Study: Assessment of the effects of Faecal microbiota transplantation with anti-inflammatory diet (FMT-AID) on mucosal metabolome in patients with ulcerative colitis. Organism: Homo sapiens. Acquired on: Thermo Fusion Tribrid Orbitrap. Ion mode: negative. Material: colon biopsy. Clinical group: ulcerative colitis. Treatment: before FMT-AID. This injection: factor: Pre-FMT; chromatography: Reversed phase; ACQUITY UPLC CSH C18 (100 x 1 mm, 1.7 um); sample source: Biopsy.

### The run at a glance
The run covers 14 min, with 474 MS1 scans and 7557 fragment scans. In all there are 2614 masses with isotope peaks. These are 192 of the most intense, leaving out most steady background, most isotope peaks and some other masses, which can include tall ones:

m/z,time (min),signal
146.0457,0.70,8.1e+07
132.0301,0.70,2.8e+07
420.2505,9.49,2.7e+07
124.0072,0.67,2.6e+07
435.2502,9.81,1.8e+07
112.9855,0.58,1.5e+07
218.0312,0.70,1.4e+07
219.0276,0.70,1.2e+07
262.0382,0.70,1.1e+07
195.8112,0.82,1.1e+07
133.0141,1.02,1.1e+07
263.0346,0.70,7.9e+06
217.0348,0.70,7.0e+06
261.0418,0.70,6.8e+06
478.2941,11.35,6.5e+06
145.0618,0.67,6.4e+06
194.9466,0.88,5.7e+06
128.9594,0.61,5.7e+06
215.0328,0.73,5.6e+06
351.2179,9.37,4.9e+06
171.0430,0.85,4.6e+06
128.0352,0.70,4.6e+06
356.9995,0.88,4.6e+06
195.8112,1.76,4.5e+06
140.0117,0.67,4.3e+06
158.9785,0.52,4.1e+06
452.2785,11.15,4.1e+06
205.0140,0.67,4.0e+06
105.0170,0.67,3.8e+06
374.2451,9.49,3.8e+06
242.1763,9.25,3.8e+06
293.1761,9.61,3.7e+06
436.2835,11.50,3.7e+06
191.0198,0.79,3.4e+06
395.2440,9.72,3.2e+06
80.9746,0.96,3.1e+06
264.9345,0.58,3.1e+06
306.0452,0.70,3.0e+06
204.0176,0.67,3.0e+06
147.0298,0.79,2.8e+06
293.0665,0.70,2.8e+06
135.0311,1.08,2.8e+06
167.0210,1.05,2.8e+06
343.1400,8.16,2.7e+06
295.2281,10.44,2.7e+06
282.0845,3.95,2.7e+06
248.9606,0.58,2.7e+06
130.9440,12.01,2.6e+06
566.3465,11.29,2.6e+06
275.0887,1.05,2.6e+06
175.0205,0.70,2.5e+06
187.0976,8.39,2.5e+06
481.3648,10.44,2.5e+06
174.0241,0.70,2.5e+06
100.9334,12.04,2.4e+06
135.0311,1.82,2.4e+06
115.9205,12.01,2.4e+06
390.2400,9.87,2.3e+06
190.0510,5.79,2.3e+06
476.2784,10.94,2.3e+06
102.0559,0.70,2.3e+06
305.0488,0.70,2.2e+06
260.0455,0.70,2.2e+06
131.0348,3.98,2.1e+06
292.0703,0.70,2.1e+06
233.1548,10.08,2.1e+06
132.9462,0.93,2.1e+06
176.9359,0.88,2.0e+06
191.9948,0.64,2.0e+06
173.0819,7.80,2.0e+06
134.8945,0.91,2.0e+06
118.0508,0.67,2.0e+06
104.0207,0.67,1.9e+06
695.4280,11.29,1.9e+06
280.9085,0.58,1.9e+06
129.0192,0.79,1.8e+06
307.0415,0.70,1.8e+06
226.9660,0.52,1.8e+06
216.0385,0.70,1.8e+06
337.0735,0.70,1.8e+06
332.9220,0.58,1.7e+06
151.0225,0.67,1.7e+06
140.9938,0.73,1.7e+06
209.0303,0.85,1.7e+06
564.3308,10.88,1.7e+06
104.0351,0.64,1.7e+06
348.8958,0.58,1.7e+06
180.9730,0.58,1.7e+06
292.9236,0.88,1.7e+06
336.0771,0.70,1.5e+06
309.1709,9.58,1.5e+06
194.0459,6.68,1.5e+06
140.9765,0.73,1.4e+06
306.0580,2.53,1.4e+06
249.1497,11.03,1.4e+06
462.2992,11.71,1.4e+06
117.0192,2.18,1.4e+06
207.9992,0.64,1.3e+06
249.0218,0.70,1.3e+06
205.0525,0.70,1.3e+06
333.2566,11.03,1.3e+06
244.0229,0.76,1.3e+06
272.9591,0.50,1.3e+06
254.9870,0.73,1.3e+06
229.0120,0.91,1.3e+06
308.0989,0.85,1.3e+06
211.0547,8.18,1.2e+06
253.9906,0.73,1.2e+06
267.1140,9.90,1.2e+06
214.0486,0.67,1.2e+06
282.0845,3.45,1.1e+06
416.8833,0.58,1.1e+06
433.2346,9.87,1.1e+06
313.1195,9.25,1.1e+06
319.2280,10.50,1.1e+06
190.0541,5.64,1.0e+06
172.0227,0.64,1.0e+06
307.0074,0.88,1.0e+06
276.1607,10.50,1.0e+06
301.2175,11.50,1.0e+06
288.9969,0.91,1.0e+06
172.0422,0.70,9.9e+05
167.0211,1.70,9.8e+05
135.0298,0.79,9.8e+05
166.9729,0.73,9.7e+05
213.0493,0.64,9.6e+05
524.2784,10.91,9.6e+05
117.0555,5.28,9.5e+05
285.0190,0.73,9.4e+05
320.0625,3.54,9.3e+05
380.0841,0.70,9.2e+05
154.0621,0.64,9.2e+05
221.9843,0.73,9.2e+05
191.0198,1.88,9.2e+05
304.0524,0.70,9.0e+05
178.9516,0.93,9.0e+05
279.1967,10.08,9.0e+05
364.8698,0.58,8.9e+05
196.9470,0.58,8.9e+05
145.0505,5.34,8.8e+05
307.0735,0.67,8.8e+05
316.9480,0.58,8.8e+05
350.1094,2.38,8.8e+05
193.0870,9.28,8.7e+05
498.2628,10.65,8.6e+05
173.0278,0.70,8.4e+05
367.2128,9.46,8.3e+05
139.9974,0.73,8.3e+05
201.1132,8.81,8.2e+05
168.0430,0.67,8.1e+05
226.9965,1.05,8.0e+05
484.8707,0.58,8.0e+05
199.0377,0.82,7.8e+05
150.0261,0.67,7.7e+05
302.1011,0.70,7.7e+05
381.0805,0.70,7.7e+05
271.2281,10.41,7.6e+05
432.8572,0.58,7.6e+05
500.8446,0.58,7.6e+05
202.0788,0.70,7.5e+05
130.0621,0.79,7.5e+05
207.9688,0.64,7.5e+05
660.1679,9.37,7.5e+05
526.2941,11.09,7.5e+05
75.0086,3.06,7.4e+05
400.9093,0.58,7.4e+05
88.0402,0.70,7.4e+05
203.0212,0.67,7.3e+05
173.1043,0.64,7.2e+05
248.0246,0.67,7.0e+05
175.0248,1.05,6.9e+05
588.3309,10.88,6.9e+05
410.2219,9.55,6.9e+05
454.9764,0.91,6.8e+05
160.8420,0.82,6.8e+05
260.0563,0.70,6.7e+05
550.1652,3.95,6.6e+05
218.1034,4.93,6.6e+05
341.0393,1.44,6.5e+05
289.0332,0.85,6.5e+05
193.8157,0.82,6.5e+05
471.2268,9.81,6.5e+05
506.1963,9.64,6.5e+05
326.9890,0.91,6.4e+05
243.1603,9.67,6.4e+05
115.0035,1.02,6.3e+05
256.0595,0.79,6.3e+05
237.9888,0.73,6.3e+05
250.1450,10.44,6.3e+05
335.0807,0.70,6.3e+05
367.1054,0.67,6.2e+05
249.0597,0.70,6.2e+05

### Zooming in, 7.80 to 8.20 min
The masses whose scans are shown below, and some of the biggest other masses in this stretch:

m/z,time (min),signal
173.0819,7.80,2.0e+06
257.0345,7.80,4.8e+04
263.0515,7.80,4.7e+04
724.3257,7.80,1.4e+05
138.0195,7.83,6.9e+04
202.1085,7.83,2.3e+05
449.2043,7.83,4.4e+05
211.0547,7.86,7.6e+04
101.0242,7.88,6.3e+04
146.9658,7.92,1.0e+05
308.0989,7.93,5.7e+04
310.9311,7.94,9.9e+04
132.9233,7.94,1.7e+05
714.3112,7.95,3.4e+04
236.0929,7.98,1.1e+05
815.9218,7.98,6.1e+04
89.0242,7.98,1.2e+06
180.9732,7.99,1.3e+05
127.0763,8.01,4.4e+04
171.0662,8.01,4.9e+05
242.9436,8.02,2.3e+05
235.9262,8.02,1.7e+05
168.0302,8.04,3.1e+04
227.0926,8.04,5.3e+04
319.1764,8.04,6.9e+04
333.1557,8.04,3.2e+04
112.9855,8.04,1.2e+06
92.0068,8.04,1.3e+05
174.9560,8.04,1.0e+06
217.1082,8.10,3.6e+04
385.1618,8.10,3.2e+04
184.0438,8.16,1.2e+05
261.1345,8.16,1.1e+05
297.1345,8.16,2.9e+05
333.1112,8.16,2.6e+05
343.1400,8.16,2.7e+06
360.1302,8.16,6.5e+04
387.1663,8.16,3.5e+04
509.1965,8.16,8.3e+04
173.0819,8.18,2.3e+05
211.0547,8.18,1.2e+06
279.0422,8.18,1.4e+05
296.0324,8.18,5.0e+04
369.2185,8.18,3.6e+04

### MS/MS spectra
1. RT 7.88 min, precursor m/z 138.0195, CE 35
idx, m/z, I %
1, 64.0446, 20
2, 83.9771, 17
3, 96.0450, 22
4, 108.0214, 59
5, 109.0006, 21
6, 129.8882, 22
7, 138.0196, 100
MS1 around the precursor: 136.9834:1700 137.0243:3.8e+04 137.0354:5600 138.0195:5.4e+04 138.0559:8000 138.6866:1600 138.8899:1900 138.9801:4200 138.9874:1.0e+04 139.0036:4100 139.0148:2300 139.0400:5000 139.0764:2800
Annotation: The ion is C6H4NO3-. This scan alone may not settle the call.

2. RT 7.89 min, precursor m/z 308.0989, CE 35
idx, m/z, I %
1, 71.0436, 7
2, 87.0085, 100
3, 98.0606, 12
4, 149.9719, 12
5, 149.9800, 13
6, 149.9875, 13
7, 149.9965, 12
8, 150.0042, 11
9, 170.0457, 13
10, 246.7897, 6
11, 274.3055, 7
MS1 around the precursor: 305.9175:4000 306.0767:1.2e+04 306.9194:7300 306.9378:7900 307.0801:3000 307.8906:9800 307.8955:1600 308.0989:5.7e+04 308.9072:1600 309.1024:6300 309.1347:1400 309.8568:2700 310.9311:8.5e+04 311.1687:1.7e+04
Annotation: Tentatively N-acetylneuraminate, CC(=O)NC1C(O)CC(O)(C(=O)O)OC1C(O)C(O)CO (C11H19NO9, [M-H]-). Class: Organooxygen compounds.
Ranked candidates for C11H19NO9 [M-H]-:
N-acetylneuraminate, CC(=O)NC1C(O)CC(O)(C(=O)O)OC1C(O)C(O)CO 0.67
Aceneuramic acid, CC(=O)NC(C(O)CC(=O)C(=O)O)C(O)C(O)C(O)CO 0.06
something else 0.27
Peak assignments:
87.0085 C3H3O3-
98.0606 C5H8NO-
150.0042 C3H4NO6-
170.0457 C7H8NO4-

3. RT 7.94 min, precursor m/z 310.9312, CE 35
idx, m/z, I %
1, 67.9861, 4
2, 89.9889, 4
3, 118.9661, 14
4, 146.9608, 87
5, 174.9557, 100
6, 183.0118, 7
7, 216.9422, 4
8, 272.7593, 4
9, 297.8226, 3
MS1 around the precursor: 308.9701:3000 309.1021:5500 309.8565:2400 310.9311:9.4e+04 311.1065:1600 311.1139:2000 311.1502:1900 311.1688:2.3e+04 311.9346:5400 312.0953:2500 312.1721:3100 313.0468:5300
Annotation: Reads as inorganic or metal-containing ion.

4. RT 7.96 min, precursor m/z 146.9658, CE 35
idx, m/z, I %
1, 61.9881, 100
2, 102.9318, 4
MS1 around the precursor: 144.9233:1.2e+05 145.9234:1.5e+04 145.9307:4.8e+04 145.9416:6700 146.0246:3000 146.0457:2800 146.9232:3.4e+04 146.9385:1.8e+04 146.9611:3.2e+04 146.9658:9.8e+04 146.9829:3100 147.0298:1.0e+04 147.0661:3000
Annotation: Reads as inorganic or metal-containing ion. This scan alone may not settle the call. The spectrum may be mixed.

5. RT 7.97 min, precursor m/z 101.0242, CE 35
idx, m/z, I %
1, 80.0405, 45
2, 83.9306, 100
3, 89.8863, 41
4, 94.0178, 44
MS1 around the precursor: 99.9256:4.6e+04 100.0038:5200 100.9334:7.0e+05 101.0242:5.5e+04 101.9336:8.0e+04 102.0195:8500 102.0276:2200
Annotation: Tentative composition C4H5O3-. This scan alone may not settle the call. The spectrum may be mixed.

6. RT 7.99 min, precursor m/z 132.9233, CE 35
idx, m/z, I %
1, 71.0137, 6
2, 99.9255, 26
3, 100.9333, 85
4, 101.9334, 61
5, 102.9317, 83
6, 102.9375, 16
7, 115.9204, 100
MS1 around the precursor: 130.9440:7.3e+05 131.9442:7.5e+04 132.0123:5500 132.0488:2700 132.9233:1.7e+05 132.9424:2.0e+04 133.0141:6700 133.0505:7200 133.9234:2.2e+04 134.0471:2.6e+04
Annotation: Reads as inorganic or metal-containing ion.

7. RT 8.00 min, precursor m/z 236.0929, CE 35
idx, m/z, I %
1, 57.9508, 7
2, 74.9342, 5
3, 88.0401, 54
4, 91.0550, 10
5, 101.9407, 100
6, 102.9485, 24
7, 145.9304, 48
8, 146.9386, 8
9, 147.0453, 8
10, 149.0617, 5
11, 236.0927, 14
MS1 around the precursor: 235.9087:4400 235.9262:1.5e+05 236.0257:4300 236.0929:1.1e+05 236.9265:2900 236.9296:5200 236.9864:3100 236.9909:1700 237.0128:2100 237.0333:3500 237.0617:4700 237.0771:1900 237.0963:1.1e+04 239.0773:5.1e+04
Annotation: Likely formula C12H15NO4 ([M-H]-, ion C12H14NO4-). Much of the strong signal is not assigned to this ion. The spectrum may be mixed.

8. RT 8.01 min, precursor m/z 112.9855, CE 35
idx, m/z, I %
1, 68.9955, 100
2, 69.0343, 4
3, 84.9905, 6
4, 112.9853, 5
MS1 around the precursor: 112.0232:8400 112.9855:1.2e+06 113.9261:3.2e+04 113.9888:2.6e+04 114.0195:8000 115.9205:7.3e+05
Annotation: [M-H]- of C2HF3O2, probably Trifluoroacetic acid, O=C(O)C(F)(F)F. Class: Carboxylic acids and derivatives.
Ranked candidates for C2HF3O2 [M-H]-:
Trifluoroacetic acid, O=C(O)C(F)(F)F 0.81
something else 0.19
Peak assignments:
68.9955 CF3-
84.9905 CF3O-
112.9853 C2F3O2- precursor

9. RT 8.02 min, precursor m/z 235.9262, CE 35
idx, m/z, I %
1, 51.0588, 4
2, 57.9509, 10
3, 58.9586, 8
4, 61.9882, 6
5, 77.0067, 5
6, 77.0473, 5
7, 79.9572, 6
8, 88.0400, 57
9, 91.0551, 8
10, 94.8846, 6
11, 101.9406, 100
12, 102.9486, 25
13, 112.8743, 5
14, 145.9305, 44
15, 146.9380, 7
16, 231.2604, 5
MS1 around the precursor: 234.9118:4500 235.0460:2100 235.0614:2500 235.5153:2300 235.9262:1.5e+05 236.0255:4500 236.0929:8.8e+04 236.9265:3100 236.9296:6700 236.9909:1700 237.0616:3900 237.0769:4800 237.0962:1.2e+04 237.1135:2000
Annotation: Reads as inorganic or metal-containing ion.

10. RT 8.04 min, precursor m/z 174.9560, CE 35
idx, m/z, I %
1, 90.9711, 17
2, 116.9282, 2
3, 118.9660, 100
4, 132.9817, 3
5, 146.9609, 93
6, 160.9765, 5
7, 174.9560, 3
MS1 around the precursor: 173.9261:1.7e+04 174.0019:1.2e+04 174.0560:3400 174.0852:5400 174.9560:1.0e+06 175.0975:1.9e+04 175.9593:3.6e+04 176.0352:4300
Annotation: Likely calcium adduct ion: CaC3H3O6-.

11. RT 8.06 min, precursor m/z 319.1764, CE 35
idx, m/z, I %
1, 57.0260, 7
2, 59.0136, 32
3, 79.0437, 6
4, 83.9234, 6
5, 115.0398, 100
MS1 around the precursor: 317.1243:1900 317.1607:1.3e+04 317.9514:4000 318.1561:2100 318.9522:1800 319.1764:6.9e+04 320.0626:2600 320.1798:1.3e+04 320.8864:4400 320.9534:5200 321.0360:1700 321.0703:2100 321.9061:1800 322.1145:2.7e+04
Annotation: Tentative composition C15H27O7-.
Peak assignments:
59.0136 C2H3O2-
115.0398 C5H7O3-

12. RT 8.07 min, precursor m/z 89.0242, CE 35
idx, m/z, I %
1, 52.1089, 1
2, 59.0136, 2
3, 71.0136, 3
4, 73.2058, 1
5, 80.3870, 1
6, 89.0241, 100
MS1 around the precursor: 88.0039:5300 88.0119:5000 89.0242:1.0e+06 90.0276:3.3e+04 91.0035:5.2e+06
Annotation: Tentatively Glyceraldehyde, O=CC(O)CO or a related isomer (C3H6O3, [M-H]-).
Peak assignments:
59.0136 C2H3O2-
71.0136 C3H3O2-
89.0241 C3H5O3- precursor

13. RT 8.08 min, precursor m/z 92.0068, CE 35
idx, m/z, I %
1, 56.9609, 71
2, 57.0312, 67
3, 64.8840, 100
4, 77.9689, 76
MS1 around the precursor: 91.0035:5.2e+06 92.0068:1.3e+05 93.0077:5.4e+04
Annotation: Reads as inorganic or metal-containing ion.

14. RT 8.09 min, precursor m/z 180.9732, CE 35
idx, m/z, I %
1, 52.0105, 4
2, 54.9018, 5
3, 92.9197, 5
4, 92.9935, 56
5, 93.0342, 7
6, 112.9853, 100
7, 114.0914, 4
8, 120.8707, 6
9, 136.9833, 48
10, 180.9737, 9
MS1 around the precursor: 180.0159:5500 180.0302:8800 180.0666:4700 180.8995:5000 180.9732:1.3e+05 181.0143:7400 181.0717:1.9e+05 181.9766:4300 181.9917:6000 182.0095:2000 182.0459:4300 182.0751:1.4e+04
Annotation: [M-H+HCOONa]- of C2HF3O2, probably Trifluoroacetic acid, O=C(O)C(F)(F)F. Another ion of the same compound would help confirm this. The spectrum may be mixed.
Peak assignments:
112.9853 C2F3O2-
136.9833 C2HF3NaO2-
180.9737 C3HF3NaO4- precursor

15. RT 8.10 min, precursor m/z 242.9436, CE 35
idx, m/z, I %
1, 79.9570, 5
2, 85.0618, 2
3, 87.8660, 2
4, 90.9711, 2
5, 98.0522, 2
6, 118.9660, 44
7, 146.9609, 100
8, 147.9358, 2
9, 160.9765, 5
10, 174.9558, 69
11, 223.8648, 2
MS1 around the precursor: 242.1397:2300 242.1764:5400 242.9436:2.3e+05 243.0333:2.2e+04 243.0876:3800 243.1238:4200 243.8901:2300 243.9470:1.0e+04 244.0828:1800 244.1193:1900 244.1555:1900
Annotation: Reads as inorganic or metal-containing ion.

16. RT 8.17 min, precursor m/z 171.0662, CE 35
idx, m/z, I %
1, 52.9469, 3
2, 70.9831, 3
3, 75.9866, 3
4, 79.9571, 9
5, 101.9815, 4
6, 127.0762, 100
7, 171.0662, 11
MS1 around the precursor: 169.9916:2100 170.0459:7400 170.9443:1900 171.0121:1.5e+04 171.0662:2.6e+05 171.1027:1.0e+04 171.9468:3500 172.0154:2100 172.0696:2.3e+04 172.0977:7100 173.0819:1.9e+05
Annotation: Likely formula C8H12O4 ([M-H]-, ion C8H11O4-).
Ranked candidates for C8H12O4 [M-H]-:
1,4-Cyclohexanedicarboxylic acid, O=C(O)C1CCC(C(=O)O)CC1 0.21
something else 0.79
Peak assignments:
127.0762 C7H11O2-
171.0662 C8H11O4- precursor

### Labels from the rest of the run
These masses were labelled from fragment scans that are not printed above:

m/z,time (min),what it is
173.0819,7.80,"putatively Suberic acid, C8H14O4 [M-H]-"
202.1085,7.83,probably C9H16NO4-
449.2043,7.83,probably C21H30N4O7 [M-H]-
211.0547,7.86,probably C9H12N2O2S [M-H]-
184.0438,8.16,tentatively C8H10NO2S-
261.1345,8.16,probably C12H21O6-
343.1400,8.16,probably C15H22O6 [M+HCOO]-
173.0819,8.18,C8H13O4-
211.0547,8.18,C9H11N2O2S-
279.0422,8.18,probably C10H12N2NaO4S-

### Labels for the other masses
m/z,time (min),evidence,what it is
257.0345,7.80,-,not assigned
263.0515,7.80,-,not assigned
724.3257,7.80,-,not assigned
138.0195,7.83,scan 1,probably C6H4NO3-
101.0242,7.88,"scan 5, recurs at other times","tentatively C4H5O3- (the spectrum may be mixed) (perhaps background, or a peak's tail)"
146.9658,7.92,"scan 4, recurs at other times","probably an inorganic or metal-containing ion (perhaps background, or a peak's tail)"
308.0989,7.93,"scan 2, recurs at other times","tentatively N-acetylneuraminate, C11H19NO9 [M-H]- (perhaps background, or a peak's tail)"
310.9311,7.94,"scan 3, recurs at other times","probably an inorganic or metal-containing ion (perhaps background, or a peak's tail)"
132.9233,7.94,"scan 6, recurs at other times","probably an inorganic or metal-containing ion (perhaps background, or a peak's tail)"
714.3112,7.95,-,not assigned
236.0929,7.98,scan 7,probably C12H15NO4 [M-H]- (the spectrum may be mixed)
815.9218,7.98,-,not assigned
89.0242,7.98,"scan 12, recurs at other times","tentatively Glyceraldehyde or an isomer, C3H6O3 [M-H]- (perhaps background, or a peak's tail)"
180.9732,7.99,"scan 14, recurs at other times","likely Trifluoroacetic acid, C2HF3O2 [M-H+HCOONa]- (the spectrum may be mixed), usually a lab contaminant (perhaps background, or a peak's tail)"
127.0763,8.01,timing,probably an in-source fragment of the molecule that gives 171.0662 (C8H12O4)
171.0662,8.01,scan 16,probably C8H12O4 [M-H]-
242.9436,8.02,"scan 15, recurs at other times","probably an inorganic or metal-containing ion (perhaps background, or a peak's tail)"
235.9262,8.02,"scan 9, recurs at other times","probably an inorganic or metal-containing ion (perhaps background, or a peak's tail)"
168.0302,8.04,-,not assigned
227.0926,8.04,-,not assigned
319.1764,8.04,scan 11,tentatively C15H27O7-
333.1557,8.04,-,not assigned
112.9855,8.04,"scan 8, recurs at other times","likely Trifluoroacetic acid, C2HF3O2 [M-H]-, usually a lab contaminant (perhaps background, or a peak's tail)"
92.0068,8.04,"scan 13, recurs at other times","probably an inorganic or metal-containing ion (perhaps background, or a peak's tail)"
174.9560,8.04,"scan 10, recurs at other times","probably a calcium adduct ion (perhaps background, or a peak's tail)"
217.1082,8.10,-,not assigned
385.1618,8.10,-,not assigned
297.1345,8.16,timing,probably [M-H]- of the molecule that gives 343.1400 (C15H22O6)
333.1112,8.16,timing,probably [M+Cl]- of the molecule that gives 343.1400 (C15H22O6)
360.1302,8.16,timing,probably [M+NO3]- of the molecule that gives 343.1400 (C15H22O6)
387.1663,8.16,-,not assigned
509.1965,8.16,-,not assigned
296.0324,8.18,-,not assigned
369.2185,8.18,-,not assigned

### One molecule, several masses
- At 8.01 min, 2 masses probably come from one molecule, C8H12O4: 171.0662 [M-H]- and 127.0763 fragment.
- At 8.16 min, 4 masses probably come from one molecule, C15H22O6: 343.1400 [M+HCOO]-, 297.1345 [M-H]-, 333.1112 [M+Cl]- and 360.1302 [M+NO3]-.